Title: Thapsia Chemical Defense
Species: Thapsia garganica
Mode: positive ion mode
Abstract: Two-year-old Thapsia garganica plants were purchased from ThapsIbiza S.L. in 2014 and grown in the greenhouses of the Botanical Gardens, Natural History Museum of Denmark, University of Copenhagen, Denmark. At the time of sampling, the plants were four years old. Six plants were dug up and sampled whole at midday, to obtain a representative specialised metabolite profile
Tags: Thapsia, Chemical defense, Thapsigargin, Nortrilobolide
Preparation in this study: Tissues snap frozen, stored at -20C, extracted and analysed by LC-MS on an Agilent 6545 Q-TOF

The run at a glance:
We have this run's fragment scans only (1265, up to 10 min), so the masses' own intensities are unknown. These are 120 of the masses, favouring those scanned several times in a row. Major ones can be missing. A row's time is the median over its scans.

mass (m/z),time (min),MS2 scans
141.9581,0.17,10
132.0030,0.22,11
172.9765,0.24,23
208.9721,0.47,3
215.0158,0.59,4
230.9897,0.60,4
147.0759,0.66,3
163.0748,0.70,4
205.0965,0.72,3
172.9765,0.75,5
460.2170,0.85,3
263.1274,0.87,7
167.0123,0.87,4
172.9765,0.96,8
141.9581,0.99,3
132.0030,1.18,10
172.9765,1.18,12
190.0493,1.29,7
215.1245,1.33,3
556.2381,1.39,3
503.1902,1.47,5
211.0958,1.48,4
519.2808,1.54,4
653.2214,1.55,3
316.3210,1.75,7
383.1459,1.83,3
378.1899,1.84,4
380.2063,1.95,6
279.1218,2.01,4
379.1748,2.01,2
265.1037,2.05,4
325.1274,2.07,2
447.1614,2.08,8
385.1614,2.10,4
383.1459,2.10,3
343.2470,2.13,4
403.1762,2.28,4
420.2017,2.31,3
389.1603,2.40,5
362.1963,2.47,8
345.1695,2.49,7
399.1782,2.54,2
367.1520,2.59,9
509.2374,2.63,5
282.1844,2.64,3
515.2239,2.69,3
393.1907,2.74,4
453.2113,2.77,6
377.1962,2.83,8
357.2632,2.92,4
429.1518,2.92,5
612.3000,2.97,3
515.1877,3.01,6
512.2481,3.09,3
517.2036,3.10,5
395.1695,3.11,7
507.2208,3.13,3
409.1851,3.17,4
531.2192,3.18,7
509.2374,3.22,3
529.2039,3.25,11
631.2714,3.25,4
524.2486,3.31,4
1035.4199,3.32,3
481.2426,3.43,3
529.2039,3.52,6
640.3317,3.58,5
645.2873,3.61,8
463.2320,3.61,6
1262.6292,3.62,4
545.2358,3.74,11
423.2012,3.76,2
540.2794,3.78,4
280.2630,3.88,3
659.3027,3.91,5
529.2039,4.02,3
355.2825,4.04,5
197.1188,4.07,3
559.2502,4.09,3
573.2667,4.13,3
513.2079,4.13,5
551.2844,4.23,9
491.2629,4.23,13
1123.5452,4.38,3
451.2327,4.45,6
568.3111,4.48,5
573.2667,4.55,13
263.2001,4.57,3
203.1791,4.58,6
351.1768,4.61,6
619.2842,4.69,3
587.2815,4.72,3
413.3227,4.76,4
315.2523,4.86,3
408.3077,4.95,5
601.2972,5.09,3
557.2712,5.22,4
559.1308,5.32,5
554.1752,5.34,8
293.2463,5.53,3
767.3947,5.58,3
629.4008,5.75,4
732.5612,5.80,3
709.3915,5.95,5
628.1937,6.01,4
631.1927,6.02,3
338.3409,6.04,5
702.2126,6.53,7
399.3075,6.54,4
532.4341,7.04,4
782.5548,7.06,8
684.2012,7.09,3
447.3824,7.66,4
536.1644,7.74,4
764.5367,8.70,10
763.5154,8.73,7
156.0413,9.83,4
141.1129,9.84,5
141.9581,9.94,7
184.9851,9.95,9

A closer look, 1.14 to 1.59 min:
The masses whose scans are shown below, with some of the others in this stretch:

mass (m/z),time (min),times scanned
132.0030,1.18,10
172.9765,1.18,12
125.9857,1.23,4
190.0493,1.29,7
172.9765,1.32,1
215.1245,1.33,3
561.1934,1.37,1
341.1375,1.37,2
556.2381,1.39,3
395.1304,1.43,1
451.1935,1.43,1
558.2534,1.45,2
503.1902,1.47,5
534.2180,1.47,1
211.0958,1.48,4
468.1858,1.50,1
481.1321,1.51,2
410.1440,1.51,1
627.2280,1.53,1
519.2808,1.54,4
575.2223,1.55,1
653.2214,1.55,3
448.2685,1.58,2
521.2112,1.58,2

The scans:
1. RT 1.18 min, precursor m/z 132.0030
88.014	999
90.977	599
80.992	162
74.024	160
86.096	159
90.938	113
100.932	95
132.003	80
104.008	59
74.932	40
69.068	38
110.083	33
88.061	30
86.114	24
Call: Reads as salt cluster ion (C3H4NO2Na2+). This scan alone may not settle the call.

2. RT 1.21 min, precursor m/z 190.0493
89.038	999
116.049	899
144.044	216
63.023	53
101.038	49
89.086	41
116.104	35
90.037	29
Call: [M+H]+ of Kynurenic acid (C10H7NO3); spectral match. O=C(O)c1cc(=O)c2ccccc2[nH]1.
Fragment ions: 63.023 C5H3+ | 89.038 C7H5+ | 101.038 C8H5+ (loss of C2H3NO3) | 116.049 C8H6N+ (loss of C2H2O3) | 144.044 C9H6NO+ (loss of CH2O2)

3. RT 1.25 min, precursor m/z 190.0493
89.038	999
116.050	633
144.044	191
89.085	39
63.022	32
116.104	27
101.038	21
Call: Level 2: Kynurenic acid | C10H7NO3 | [M+H]+ | O=C(O)c1cc(=O)c2ccccc2[nH]1.
Fragment ions: 63.022 C5H3+ | 89.038 C7H5+ | 101.038 C8H5+ (loss of C2H3NO3) | 116.050 C8H6N+ (loss of C2H2O3) | 144.044 C9H6NO+ (loss of CH2O2)

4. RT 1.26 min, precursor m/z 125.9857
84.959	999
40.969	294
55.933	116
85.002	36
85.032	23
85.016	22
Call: Likely inorganic or metal-containing ion.

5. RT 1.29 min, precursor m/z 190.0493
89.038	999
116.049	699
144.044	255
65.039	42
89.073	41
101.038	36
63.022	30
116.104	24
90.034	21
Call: [M+H]+, C10H7NO3, O=C(O)c1cc(=O)c2ccccc2[nH]1, Kynurenic acid [level 2].
Fragment ions: 63.022 C5H3+ | 65.039 C5H5+ | 89.038 C7H5+ | 90.034 C6H4N+ | 101.038 C8H5+ (loss of C2H3NO3) | 116.049 C8H6N+ (loss of C2H2O3) | 144.044 C9H6NO+ (loss of CH2O2)

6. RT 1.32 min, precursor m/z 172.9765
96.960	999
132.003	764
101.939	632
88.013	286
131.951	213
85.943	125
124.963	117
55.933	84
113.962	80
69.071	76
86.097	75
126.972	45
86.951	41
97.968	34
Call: Likely inorganic or metal-containing ion.

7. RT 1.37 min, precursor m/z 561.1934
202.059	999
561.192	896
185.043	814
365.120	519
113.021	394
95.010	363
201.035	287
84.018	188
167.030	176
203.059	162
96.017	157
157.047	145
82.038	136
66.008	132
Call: [M+Na]+ of C26H34O12; probably COc1ccc(C(OC2OC(CO)C(O)C(O)C2O)C(CO)Oc2ccc(C=CCO)cc2OC)cc1O or a near isomer.
Possible structures for C26H34O12 [M+Na]+ (probability): COc1ccc(C(OC2OC(CO)C(O)C(O)C2O)C(CO)Oc2ccc(C=CCO)cc2OC)cc1O 0.18 | COc1cc(C(O)C(COC2OC(CO)C(O)C(O)C2O)Oc2ccc(C=CCO)cc2OC)ccc1O 0.10 | something else 0.72
Fragment ions: 95.010 C3H4NaO2+ | 113.021 C3H6NaO3+ | 157.047 C5H10NaO4+ | 167.030 C6H8NaO4+ | 201.035 C6H10NaO6+ | 202.059 C10H11NaO3+• | 561.192 precursor

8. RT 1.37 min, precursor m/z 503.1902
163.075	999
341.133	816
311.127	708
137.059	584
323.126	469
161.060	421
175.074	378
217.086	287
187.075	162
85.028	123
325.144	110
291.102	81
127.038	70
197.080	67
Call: The ion is C26H31O10+.
Fragment ions: 85.028 C4H5O2+ | 127.038 C6H7O3+ | 137.059 C8H9O2+ | 161.060 C10H9O2+ | 163.075 C10H11O2+ | 175.074 C11H11O2+ | 187.075 C12H11O2+ | 197.080 C10H13O4+ | 217.086 C13H13O3+ | 291.102 C19H15O3+ | 311.127 C19H19O4+ | 323.126 C20H19O4+ | 325.144 C20H21O4+

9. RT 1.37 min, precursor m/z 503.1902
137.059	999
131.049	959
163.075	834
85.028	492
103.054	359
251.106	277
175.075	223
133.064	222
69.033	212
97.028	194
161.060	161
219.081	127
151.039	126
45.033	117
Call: The ion is C26H31O10+.
Fragment ions: 45.033 C2H5O+ | 69.033 C4H5O+ | 85.028 C4H5O2+ | 97.028 C5H5O2+ | 103.054 C8H7+ | 131.049 C9H7O+ | 133.064 C9H9O+ | 137.059 C8H9O2+ | 151.039 C8H7O3+ | 163.075 C10H11O2+ | 175.075 C11H11O2+ | 219.081 C16H11O+ | 251.106 C17H15O2+

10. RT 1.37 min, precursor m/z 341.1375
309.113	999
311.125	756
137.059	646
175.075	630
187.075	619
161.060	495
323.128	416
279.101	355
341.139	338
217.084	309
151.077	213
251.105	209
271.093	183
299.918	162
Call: The ion is C20H21O5+. May be an in-source fragment.
Fragment ions: 137.059 C8H9O2+ | 161.060 C10H9O2+ | 175.075 C11H11O2+ | 187.075 C12H11O2+ | 217.084 C13H13O3+ | 251.105 C17H15O2+ (loss of C3H6O3) | 271.093 C16H15O4+ (loss of C4H6O) | 279.101 C18H15O3+ (loss of C2H6O2) | 309.113 C19H17O4+ (loss of CH4O) | 311.125 C19H19O4+ (loss of CH2O) | 323.128 C20H19O4+ (loss of H2O) | 341.139 precursor

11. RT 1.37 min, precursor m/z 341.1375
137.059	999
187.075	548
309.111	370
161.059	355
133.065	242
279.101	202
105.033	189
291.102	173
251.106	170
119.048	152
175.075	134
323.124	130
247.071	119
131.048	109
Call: The ion is C20H21O5+. May be an in-source fragment.
Fragment ions: 105.033 C7H5O+ | 119.048 C8H7O+ | 131.048 C9H7O+ | 133.065 C9H9O+ | 137.059 C8H9O2+ | 161.059 C10H9O2+ | 175.075 C11H11O2+ | 187.075 C12H11O2+ | 251.106 C17H15O2+ (loss of C3H6O3) | 279.101 C18H15O3+ (loss of C2H6O2) | 291.102 C19H15O3+ | 309.111 C19H17O4+ (loss of CH4O) | 323.124 C20H19O4+ (loss of H2O)

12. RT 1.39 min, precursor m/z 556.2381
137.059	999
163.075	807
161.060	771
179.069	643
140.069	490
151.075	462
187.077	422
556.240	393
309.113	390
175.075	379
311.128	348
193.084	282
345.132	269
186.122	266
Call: Appears at about the same time as scan 7, and together they fit one molecule, C26H34O12, as [M+Na]+ there and [M+NH4]+ here. That would make the ion C26H38NO12+.
Fragment ions: 137.059 C8H9O2+ | 151.075 C9H11O2+ | 163.075 C10H11O2+ | 175.075 C11H11O2+ | 179.069 C10H11O3+ | 193.084 C11H13O3+ | 345.132 C19H21O6+ | 556.240 precursor

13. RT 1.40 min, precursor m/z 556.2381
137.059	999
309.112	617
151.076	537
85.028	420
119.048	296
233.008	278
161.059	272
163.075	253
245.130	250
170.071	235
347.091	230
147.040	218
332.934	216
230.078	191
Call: Comes out with scan 7, and the two masses fit one molecule, C26H34O12, as [M+Na]+ there and [M+NH4]+ here. That would make the ion C26H38NO12+.
Possible structures for C26H34O12 [M+NH4]+ (probability): Citrusin A, COc1cc(C=CCO)ccc1OC(CO)C(O)c1ccc(OC2OC(CO)C(O)C(O)C2O)c(OC)c1 0.06 | COc1ccc(C(OC2OC(CO)C(O)C(O)C2O)C(CO)Oc2ccc(C=CCO)cc2OC)cc1O 0.04 | something else 0.90
Fragment ions: 85.028 C4H5O2+ | 119.048 C8H7O+ | 137.059 C8H9O2+ | 161.059 C10H9O2+ | 163.075 C10H11O2+ | 170.071 C12H10O+• | 230.078 C10H14O6+• | 245.130 C19H17+

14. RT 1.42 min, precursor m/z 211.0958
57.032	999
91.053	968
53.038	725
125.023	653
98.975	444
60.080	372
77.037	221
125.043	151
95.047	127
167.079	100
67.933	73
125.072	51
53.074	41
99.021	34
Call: Tentative composition C11H15O4+.
Possible structures for C11H14O4 [M+H]+ (probability): 1-O-(Phenylacetyl)glycerol, O=C(Cc1ccccc1)OCC(O)CO 0.14 | something else 0.86
Fragment ions: 53.038 C4H5+ | 57.032 C3H5O+ | 91.053 C7H7+ | 125.023 C6H5O3+ (loss of C5H10O)

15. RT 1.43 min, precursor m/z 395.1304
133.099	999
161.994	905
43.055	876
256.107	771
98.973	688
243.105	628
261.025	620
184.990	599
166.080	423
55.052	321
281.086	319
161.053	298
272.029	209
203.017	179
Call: Tentative composition C17H24NaO9+. This scan alone may not settle the call.
Possible structures for C17H24O9 [M+Na]+ (probability): COc1cccc(OC)c1CCC(=O)OC1OC(CO)C(O)C(O)C1O 0.08 | CC(C)COC(=O)c1ccc(OC2OC(CO)C(O)C(O)C2O)cc1O 0.03 | CCCCOC(=O)c1ccc(OC2OC(CO)C(O)C(O)C2O)cc1O 0.03 | something else 0.86
Fragment ions: 43.055 C3H7+ | 243.105 C8H19O8+ | 261.025 C9H9O9+ | 281.086 C10H17O9+

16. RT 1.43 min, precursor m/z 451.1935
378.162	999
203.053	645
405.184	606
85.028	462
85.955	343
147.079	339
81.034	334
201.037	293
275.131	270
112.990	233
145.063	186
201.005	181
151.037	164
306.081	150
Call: Tentative composition C21H32NaO9+.
Fragment ions: 81.034 C5H5O+ | 85.028 C4H5O2+ | 145.063 C8H10NaO+ | 147.079 C10H11O+ | 151.037 C6H8NaO3+ | 378.162 C18H27NaO7+• | 405.184 C20H30NaO7+ (loss of CH2O2)

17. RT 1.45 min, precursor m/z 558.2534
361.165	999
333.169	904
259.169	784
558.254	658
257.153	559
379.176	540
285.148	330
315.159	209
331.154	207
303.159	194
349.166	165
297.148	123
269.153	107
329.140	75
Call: The ion is C26H40NO12+.
Fragment ions: 257.153 C17H21O2+ | 259.169 C17H23O2+ | 269.153 C18H21O2+ | 285.148 C18H21O3+ | 297.148 C19H21O3+ | 303.159 C18H23O4+ | 315.159 C19H23O4+ | 331.154 C19H23O5+ | 333.169 C19H25O5+ | 361.165 C20H25O6+ | 379.176 C23H25NO4+• | 558.254 precursor

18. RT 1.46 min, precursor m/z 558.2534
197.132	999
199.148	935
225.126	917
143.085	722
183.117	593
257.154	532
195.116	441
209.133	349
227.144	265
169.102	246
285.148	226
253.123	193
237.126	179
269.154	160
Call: Ion C26H40NO12+, likely [M+NH4]+ of C26H36O12; structure open.
Fragment ions: 143.085 C11H11+ | 169.102 C13H13+ | 183.117 C14H15+ | 195.116 C15H15+ | 197.132 C15H17+ | 199.148 C15H19+ | 209.133 C16H17+ | 225.126 C16H17O+ | 227.144 C16H19O+ | 237.126 C17H17O+ | 253.123 C17H17O2+ | 257.154 C17H21O2+ | 269.154 C18H21O2+ | 285.148 C18H21O3+

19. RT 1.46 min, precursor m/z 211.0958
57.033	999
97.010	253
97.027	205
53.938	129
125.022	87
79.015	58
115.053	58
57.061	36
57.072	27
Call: The ion is C11H15O4+.
Possible structures for C11H14O4 [M+H]+ (probability): Propiosyringone, CCC(=O)c1cc(OC)c(O)c(OC)c1 0.13 | something else 0.87
Fragment ions: 57.033 C3H5O+ | 115.053 C9H7+ | 125.022 C6H5O3+ (loss of C5H10O)

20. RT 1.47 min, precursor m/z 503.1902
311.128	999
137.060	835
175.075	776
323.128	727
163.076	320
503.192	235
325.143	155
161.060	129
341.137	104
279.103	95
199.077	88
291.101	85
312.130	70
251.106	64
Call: The ion is C26H31O10+.
Fragment ions: 137.060 C8H9O2+ | 161.060 C10H9O2+ | 163.076 C10H11O2+ | 175.075 C11H11O2+ | 251.106 C17H15O2+ | 291.101 C19H15O3+ | 311.128 C19H19O4+ | 323.128 C20H19O4+ | 325.143 C20H21O4+ | 341.137 C20H21O5+ | 503.192 precursor

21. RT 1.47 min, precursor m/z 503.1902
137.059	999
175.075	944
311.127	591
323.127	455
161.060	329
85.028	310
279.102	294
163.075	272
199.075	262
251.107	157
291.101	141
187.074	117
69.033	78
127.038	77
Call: The ion is C26H31O10+.
Fragment ions: 69.033 C4H5O+ | 85.028 C4H5O2+ | 127.038 C6H7O3+ | 137.059 C8H9O2+ | 161.060 C10H9O2+ | 163.075 C10H11O2+ | 175.075 C11H11O2+ | 187.074 C12H11O2+ | 199.075 C13H11O2+ | 251.107 C17H15O2+ | 279.102 C18H15O3+ | 291.101 C19H15O3+ | 311.127 C19H19O4+ | 323.127 C20H19O4+

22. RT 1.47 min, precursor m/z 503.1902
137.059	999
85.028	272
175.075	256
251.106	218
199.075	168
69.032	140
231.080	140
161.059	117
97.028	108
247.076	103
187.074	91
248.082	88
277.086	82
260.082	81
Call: The ion is C26H31O10+.
Fragment ions: 69.032 C4H5O+ | 85.028 C4H5O2+ | 97.028 C5H5O2+ | 137.059 C8H9O2+ | 161.059 C10H9O2+ | 175.075 C11H11O2+ | 187.074 C12H11O2+ | 199.075 C13H11O2+ | 231.080 C17H11O+ | 247.076 C17H11O2+ | 251.106 C17H15O2+ | 277.086 C18H13O3+

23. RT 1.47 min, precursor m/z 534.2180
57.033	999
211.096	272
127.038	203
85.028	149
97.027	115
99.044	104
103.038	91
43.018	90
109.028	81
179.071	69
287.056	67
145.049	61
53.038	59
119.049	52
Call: Tentative composition C23H36NO13+.
Fragment ions: 43.018 C2H3O+ | 53.038 C4H5+ | 57.033 C3H5O+ | 85.028 C4H5O2+ | 97.027 C5H5O2+ | 99.044 C5H7O2+ | 103.038 C4H7O3+ | 109.028 C6H5O2+ | 119.049 C8H7O+ | 127.038 C6H7O3+ | 145.049 C6H9O4+ | 179.071 C10H11O3+ | 211.096 C11H15O4+

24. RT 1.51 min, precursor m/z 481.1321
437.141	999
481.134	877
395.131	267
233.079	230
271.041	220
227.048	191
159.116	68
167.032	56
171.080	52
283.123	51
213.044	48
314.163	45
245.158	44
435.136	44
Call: Precursor loses CO2 to 437.141, C3H2O3 to 395.131. Fragments with one fitting formula: 159.116 C12H15+. No confident formula. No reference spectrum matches.

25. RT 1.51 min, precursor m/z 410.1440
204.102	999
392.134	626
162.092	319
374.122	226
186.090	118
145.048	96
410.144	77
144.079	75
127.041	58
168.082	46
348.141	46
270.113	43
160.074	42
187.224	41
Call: Ion C19H24NO9+, likely [M+H]+ of C19H23NO9; structure open.
Possible structures for C19H23NO9 [M+H]+ (probability): O=C(O)CC(=O)OCC1OC(n2cc(CCO)c3ccccc32)C(O)C(O)C1O (in silico) 0.15 | something else 0.85
Fragment ions: 144.079 C10H10N+ | 145.048 C6H9O4+ | 160.074 C10H10NO+ | 162.092 C10H12NO+ | 186.090 C12H12NO+ | 204.102 C12H14NO2+ | 270.113 C16H16NO3+ | 348.141 C18H22NO6+ (loss of CH2O3) | 374.122 C19H20NO7+ (loss of 2 H2O) | 392.134 C19H22NO8+ (loss of H2O) | 410.144 precursor

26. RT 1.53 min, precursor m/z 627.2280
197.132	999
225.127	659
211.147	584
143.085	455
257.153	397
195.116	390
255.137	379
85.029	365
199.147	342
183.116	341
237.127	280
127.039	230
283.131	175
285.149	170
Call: Tentative composition C29H39O15+.
Fragment ions: 85.029 C4H5O2+ | 127.039 C6H7O3+ | 143.085 C11H11+ | 183.116 C14H15+ | 195.116 C15H15+ | 197.132 C15H17+ | 199.147 C15H19+ | 211.147 C16H19+ | 225.127 C16H17O+ | 237.127 C17H17O+ | 255.137 C17H19O2+ | 257.153 C17H21O2+ | 283.131 C18H19O3+ | 285.149 C18H21O3+

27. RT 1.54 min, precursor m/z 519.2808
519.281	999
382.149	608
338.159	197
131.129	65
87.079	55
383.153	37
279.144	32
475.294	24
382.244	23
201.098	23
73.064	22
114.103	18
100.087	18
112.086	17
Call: Fragments with one fitting formula: 131.129 C5H15N4+. Ranked ion formulas (unconfirmed): C26H39N4O7+, score 0.30. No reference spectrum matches.

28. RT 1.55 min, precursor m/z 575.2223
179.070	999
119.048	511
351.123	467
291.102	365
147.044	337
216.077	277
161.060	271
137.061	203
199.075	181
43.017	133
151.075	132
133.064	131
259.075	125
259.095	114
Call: Tentative composition C29H31N6O7+.
Possible structures for C29H30N6O7 [M+H]+ (probability): C#CC1(C)C(COC(Cc2ccccc2)(C(C)=O)C(=O)OCC)OC(n2cnc3c(N)nc(C#N)nc32)C1OC(C)=O 0.36 | something else 0.64
Fragment ions: 43.017 C2H3O+ | 119.048 C8H7O+ | 133.064 C9H9O+ | 147.044 C9H7O2+ | 151.075 C9H11O2+ | 161.060 C10H9O2+ | 179.070 C10H11O3+ | 199.075 C13H11O2+ | 259.075 C18H11O2+

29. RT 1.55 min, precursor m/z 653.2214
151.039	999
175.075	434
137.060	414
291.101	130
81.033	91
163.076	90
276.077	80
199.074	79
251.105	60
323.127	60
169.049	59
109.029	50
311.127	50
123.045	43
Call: Tentative composition C34H37O13+.
Fragment ions: 81.033 C5H5O+ | 109.029 C6H5O2+ | 137.060 C8H9O2+ | 151.039 C8H7O3+ | 163.076 C10H11O2+ | 169.049 C8H9O4+ | 175.075 C11H11O2+ | 199.074 C13H11O2+ | 251.105 C17H15O2+ | 291.101 C19H15O3+ | 311.127 C19H19O4+ | 323.127 C20H19O4+

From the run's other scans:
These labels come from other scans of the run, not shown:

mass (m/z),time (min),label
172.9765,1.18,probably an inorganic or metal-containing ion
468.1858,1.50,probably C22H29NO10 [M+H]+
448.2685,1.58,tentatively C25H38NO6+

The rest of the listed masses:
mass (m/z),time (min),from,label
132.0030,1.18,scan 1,probably a salt cluster ion
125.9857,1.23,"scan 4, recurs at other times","probably an inorganic or metal-containing ion (perhaps background, or a peak's tail)"
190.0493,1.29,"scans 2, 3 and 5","putatively Kynurenic acid, C10H7NO3 [M+H]+"
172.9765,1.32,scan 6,probably an inorganic or metal-containing ion
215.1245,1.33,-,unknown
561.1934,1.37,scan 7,"likely COc1ccc(C(OC2OC(CO)C(O)C(O)C2O)C(CO)Oc2ccc(C=CCO)cc2OC)cc1O or an isomer, C26H34O12 [M+Na]+"
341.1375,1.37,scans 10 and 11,C20H21O5+
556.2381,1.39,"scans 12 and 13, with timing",probably [M+NH4]+ of the molecule that gives 561.1934 (C26H34O12)
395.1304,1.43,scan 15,tentatively C17H24NaO9+
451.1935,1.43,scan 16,tentatively C21H32NaO9+
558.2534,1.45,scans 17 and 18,probably C26H36O12 [M+NH4]+
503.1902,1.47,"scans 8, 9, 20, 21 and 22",C26H31O10+
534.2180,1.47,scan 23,tentatively C23H36NO13+
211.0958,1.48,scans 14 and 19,tentatively C11H15O4+
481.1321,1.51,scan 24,unknown
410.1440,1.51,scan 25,probably C19H23NO9 [M+H]+
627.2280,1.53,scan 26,tentatively C29H39O15+
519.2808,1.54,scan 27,unknown
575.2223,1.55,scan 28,tentatively C29H31N6O7+
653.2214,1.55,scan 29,tentatively C34H37O13+
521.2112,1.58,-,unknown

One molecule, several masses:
- At 1.37 min, 2 masses probably come from one molecule, likely COc1ccc(C(OC2OC(CO)C(O)C(O)C2O)C(CO)Oc2ccc(C=CCO)cc2OC)cc1O or an isomer (C26H34O12): 561.1934 [M+Na]+ and 556.2381 [M+NH4]+.